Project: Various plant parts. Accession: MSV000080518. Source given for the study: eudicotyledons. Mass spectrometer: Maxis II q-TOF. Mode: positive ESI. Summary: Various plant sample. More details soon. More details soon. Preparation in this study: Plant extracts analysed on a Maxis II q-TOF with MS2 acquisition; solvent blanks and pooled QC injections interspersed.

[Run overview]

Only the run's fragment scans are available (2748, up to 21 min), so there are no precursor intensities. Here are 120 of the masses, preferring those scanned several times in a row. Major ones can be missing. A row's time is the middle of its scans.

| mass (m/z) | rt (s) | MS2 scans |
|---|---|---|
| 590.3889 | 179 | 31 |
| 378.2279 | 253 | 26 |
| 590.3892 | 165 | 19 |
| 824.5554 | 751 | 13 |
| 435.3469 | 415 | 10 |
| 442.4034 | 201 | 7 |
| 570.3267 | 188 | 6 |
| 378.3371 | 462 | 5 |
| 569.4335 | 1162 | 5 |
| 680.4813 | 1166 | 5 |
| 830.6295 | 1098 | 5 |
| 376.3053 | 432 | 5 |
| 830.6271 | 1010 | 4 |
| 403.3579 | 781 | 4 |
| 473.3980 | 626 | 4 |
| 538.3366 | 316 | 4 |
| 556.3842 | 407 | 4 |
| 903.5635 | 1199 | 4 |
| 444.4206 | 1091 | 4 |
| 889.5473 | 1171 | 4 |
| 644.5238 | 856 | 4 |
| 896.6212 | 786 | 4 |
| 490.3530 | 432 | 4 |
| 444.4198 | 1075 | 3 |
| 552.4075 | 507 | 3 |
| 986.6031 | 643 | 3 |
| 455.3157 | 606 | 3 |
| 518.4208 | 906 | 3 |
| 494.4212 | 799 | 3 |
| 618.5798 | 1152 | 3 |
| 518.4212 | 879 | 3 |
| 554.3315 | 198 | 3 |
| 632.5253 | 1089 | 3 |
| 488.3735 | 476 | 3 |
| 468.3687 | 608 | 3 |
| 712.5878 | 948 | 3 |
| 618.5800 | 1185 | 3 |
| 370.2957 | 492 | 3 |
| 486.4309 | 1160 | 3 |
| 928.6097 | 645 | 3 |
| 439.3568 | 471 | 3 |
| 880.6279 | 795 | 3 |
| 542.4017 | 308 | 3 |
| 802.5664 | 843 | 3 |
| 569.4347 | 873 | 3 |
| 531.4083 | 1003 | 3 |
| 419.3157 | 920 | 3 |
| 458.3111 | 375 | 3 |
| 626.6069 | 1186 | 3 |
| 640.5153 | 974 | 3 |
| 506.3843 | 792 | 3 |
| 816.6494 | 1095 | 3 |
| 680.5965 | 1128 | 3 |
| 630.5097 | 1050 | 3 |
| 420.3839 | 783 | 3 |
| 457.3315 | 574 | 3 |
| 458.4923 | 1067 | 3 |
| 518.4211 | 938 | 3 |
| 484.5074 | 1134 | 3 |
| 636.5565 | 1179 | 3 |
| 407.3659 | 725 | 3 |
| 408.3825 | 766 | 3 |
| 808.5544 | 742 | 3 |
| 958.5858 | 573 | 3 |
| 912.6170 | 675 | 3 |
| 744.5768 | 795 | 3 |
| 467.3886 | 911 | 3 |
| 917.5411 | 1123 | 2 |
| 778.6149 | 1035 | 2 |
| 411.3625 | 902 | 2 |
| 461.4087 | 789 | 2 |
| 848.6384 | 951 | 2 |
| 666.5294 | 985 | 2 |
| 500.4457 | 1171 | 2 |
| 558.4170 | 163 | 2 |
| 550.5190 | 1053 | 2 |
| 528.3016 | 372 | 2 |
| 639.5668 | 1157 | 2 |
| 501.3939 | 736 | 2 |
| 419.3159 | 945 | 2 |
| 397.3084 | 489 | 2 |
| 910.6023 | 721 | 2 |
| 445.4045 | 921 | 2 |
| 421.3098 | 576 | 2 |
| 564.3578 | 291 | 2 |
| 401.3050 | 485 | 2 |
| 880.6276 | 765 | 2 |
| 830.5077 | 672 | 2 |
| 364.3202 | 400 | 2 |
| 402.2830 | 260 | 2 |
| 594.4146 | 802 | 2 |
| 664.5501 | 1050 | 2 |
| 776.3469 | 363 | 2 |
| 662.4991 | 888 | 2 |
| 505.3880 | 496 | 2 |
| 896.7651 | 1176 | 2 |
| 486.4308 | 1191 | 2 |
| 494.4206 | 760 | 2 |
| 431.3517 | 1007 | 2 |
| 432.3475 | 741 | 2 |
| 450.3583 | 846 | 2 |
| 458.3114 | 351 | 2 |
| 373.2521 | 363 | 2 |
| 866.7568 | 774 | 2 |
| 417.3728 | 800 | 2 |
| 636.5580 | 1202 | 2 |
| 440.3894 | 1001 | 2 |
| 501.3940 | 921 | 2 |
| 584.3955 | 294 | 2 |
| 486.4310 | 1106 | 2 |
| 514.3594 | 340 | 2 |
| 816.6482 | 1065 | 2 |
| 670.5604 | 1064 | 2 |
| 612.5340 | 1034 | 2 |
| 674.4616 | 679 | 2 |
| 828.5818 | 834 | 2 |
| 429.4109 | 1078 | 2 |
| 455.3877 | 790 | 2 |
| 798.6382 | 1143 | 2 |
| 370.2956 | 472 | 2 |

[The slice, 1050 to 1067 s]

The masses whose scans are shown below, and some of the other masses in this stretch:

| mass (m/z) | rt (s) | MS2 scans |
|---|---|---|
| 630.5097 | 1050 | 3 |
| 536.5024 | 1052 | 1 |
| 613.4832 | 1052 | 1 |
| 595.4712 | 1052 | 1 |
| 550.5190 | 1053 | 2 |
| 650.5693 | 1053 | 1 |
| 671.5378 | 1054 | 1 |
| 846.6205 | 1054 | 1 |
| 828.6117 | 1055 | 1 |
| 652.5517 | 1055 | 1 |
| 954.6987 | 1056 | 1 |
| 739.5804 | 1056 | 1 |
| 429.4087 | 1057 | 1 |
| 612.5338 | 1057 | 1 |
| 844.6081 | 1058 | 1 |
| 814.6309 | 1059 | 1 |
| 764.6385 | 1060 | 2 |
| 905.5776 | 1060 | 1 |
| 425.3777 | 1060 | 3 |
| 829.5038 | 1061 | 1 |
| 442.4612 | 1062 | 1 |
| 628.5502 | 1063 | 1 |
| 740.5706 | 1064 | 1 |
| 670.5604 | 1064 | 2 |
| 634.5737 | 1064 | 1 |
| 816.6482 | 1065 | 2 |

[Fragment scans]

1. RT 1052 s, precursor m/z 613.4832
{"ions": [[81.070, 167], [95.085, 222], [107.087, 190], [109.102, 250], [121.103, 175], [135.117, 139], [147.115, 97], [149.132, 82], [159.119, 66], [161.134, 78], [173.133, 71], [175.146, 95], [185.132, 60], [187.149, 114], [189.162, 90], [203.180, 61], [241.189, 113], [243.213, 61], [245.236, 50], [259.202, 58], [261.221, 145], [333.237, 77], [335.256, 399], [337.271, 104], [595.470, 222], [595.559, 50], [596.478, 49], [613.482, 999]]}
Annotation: The ion is C39H65O5+. A better scan would help confirm this.

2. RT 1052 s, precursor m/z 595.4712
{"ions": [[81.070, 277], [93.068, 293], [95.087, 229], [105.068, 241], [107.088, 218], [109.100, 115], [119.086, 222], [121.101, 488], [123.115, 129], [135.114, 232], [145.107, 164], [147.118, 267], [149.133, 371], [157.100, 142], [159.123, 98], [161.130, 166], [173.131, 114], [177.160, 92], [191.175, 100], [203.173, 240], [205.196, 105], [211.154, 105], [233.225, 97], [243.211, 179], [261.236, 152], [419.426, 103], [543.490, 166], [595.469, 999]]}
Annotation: The ion is C39H63O4+.

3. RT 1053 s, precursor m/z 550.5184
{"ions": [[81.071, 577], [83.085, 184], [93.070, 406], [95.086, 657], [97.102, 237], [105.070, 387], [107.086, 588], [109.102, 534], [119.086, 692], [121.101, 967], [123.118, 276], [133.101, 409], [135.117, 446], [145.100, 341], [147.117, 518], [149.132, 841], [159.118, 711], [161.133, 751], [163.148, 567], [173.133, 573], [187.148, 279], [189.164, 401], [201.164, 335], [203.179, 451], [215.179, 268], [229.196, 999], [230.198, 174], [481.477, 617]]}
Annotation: Low-mass fragments fit 173.133 C13H17+, 109.102 C8H13+, 107.086 C8H11+, 105.070 C8H9+, 97.102 C7H13+, 95.086 C7H11+, 93.070 C7H9+, 83.085 C6H11+.

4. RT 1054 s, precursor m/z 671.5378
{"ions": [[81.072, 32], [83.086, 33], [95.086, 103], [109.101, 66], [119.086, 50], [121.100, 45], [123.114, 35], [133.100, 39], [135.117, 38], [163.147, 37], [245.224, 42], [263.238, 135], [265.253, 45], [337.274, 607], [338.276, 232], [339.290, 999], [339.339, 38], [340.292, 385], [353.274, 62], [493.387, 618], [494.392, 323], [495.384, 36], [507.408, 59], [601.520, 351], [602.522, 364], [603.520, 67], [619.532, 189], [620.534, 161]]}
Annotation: Low-mass fragments fit 119.086 C9H11+, 109.101 C8H13+, 95.086 C7H11+.

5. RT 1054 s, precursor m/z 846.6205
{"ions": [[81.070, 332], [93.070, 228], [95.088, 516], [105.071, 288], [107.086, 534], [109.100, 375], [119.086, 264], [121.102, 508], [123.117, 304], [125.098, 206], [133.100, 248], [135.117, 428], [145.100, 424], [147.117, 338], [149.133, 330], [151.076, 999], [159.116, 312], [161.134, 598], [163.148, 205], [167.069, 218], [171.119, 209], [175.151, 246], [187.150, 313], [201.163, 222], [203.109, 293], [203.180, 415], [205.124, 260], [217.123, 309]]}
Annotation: Low-mass fragments fit 151.076 C9H11O2+, 119.086 C9H11+, 107.086 C8H11+, 93.070 C7H9+, 81.070 C6H9+.

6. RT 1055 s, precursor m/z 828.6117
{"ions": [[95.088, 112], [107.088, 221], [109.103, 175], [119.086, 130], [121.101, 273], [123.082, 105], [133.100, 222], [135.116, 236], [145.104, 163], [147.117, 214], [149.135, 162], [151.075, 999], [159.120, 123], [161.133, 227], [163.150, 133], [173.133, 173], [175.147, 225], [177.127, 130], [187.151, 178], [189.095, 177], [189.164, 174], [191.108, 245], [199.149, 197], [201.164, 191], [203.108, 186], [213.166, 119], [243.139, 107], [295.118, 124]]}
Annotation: Low-mass fragments fit 173.133 C13H17+, 119.086 C9H11+.

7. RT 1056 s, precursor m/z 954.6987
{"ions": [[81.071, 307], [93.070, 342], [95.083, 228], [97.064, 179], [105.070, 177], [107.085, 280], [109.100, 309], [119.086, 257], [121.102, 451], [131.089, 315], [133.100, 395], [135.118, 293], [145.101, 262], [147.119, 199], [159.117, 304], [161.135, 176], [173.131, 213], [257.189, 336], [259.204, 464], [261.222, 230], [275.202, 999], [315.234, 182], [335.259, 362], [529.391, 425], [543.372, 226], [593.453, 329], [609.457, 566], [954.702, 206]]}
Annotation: Low-mass fragments fit 145.101 C11H13+, 119.086 C9H11+, 109.100 C8H13+, 107.085 C8H11+, 105.070 C8H9+, 93.070 C7H9+.

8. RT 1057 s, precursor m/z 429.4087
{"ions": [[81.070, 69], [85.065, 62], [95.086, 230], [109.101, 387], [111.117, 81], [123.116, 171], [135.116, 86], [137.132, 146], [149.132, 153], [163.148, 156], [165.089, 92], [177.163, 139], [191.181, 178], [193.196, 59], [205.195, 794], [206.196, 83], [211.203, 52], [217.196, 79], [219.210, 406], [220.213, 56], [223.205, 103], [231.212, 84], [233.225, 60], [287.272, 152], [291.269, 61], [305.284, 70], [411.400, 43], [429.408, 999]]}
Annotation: Ion C30H53O+, likely [M+H]+ of C30H52O; structure open.
Structure candidates for C30H52O [M+H]+, most likely first: Diplopterol, CC(C)(O)C1CCC2(C)C1CCC1(C)C2CCC2C3(C)CCCC(C)(C)C3CCC21C: 0.05; Epifriedelanol, CC1C(O)CCC2C1(C)CCC1C2(C)CCC2(C)C3CC(C)(C)CCC3(C)CCC12C: 0.05; CC1CCC2(C)CCC3(C)C(CCC4C5(C)C(O)CCC(C)(C)C5CCC43C)C2C1C: 0.04; moretan-29-ol, CC(CO)C1CCC2(C)C1CCC1(C)C2CCC2C3(C)CCCC(C)(C)C3CCC21C: 0.04; Tetrahymanol, CC1(C)CCCC2(C)C1CCC1(C)C2CCC2C3(C)CCC(O)C(C)(C)C3CCC21C: 0.03; other: 0.79
Peaks: 81.070 = C6H9+; 85.065 = C5H9O+; 95.086 = C7H11+; 109.101 = C8H13+; 111.117 = C8H15+; 137.132 = C10H17+; 177.163 = C13H21+; 193.196 = C14H25+; 205.195 = C15H25+; 217.196 = C16H25+; 219.210 = C16H27+; 223.205 = C15H27O+; 231.212 = C17H27+; 287.272 = C21H35+; 291.269 = C20H35O+; 305.284 = C21H37O+; 411.400 = C30H51+ (loss of H2O); 429.408 = C30H53O+ precursor

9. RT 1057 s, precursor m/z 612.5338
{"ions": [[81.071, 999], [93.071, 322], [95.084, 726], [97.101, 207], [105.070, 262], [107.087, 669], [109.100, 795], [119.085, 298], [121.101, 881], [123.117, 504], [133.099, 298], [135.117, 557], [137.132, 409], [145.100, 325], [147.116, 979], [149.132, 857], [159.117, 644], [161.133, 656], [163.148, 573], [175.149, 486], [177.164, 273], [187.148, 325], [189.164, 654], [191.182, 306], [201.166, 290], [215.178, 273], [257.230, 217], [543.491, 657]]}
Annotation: Ion C40H70NO3+, likely [M+NH4]+ of C40H66O3; structure open.
Peaks: 81.071 = C6H9+; 97.101 = C7H13+; 105.070 = C8H9+; 119.085 = C9H11+; 137.132 = C10H17+; 177.164 = C13H21+; 187.148 = C14H19+; 189.164 = C14H21+

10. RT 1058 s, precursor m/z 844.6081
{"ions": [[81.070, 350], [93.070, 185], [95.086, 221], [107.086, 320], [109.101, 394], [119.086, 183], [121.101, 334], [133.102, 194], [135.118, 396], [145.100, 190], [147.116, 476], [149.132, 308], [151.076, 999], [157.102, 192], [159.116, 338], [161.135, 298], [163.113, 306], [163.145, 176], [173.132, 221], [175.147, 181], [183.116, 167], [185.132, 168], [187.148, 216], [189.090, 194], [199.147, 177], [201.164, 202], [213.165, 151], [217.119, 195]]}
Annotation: Low-mass fragments fit 173.132 C13H17+, 157.102 C12H13+, 151.076 C9H11O2+, 119.086 C9H11+, 109.101 C8H13+, 107.086 C8H11+, 95.086 C7H11+, 93.070 C7H9+, 81.070 C6H9+.

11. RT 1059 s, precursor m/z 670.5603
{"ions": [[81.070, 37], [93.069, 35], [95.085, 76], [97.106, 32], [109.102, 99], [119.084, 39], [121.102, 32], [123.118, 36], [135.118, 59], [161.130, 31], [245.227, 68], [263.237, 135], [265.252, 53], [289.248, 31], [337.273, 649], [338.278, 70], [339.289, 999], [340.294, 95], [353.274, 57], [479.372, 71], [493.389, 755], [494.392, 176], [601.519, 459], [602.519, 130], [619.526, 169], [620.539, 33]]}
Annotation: Ion formula probably C39H76NO7+.
Peaks: 95.085 = C7H11+; 109.102 = C8H13+; 245.227 = C18H29+; 263.237 = C18H31O+; 265.252 = C18H33O+; 337.273 = C21H37O3+; 339.289 = C21H39O3+

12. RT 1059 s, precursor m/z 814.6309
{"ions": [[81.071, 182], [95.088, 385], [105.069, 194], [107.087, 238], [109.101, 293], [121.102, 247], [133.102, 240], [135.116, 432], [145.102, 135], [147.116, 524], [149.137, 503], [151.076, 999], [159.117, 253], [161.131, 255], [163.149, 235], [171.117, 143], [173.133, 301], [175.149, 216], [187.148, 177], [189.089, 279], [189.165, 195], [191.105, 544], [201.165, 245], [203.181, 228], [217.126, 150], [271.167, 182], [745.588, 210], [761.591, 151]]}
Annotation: Low-mass fragments fit 173.133 C13H17+, 171.117 C13H15+, 109.101 C8H13+.

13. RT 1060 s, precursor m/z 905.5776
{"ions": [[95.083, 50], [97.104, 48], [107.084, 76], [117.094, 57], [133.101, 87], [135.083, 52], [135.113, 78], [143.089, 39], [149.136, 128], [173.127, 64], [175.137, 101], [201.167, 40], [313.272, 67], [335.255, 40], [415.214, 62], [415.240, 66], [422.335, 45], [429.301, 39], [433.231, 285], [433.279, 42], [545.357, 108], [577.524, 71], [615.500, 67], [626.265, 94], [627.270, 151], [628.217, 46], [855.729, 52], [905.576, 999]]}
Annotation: No confident match or formula.

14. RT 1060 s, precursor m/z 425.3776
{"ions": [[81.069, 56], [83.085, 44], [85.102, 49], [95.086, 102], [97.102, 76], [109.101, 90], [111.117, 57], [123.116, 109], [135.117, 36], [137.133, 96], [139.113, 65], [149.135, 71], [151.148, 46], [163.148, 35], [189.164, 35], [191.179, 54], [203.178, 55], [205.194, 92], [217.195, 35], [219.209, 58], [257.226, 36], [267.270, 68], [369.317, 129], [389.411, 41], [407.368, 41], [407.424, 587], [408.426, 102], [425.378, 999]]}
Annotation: The ion is C30H49O+.

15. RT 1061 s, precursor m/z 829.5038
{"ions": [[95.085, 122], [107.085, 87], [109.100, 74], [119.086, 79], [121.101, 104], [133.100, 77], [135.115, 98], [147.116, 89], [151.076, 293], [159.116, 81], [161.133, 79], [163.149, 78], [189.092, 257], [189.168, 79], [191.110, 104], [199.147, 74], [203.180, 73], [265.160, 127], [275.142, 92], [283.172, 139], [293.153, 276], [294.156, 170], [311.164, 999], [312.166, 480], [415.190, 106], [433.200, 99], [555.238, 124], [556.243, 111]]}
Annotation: Low-mass fragments fit 119.086 C9H11+, 95.085 C7H11+.

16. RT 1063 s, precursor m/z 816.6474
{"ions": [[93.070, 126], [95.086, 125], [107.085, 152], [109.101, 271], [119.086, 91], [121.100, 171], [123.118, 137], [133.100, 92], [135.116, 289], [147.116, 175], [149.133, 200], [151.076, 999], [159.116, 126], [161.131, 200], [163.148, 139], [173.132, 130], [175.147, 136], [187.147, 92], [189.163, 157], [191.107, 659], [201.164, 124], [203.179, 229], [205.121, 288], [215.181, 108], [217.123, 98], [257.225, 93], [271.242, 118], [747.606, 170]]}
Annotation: Low-mass fragments fit 173.132 C13H17+, 151.076 C9H11O2+, 119.086 C9H11+, 109.101 C8H13+, 107.085 C8H11+, 93.070 C7H9+.

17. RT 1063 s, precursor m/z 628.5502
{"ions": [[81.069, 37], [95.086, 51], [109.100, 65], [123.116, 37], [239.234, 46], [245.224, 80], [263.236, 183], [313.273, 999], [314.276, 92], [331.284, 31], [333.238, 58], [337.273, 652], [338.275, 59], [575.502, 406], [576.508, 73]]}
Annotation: Ion formula probably C37H74NO6+.
Peaks: 95.086 = C7H11+; 109.100 = C8H13+; 263.236 = C18H31O+; 313.273 = C19H37O3+; 337.273 = C21H37O3+; 575.502 = C37H67O4+ (loss of 2 H2O + NH3)

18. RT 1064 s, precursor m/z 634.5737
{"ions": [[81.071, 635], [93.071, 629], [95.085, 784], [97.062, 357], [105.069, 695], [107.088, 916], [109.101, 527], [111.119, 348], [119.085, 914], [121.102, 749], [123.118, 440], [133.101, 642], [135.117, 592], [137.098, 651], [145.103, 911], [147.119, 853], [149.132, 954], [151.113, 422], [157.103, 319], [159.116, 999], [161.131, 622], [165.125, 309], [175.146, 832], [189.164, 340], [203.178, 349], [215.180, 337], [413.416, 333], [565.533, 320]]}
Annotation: Low-mass fragments fit 109.101 C8H13+, 105.069 C8H9+, 95.085 C7H11+.

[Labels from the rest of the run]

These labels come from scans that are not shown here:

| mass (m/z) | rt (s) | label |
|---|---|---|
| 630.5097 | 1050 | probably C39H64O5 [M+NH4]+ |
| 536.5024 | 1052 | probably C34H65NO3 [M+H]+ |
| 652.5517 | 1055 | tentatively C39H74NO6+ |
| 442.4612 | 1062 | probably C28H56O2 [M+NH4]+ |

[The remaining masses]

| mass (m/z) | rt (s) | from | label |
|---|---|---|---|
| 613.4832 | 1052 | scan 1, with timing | probably [M+H]+ of the molecule that gives 630.5097 (C39H64O5) |
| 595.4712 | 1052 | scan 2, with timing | probably [M+H-H2O]+ of the molecule that gives 630.5097 (C39H64O5) |
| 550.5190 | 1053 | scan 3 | unlabelled |
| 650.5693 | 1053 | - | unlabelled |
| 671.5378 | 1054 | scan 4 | unlabelled |
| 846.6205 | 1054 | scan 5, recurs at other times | unlabelled (perhaps background, or a peak's tail) |
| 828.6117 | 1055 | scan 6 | unlabelled |
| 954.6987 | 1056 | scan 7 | unlabelled |
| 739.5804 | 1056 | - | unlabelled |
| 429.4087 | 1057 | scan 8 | probably C30H52O [M+H]+ |
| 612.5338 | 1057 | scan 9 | probably C40H66O3 [M+NH4]+ |
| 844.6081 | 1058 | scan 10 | unlabelled |
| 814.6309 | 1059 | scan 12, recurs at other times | unlabelled (perhaps background, or a peak's tail) |
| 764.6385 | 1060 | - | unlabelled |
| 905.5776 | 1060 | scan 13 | unlabelled |
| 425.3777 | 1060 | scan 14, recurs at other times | probably C30H49O+ (perhaps background, or a peak's tail) |
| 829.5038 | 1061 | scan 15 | unlabelled |
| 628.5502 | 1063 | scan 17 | tentatively C37H74NO6+ |
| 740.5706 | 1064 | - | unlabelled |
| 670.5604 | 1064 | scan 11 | tentatively C39H76NO7+ |
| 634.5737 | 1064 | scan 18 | unlabelled |
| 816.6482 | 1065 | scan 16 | unlabelled |

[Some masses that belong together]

- At 1050 s, 3 masses probably come from one molecule, C39H64O5: 630.5097 [M+NH4]+, 613.4832 [M+H]+ and 595.4712 [M+H-H2O]+.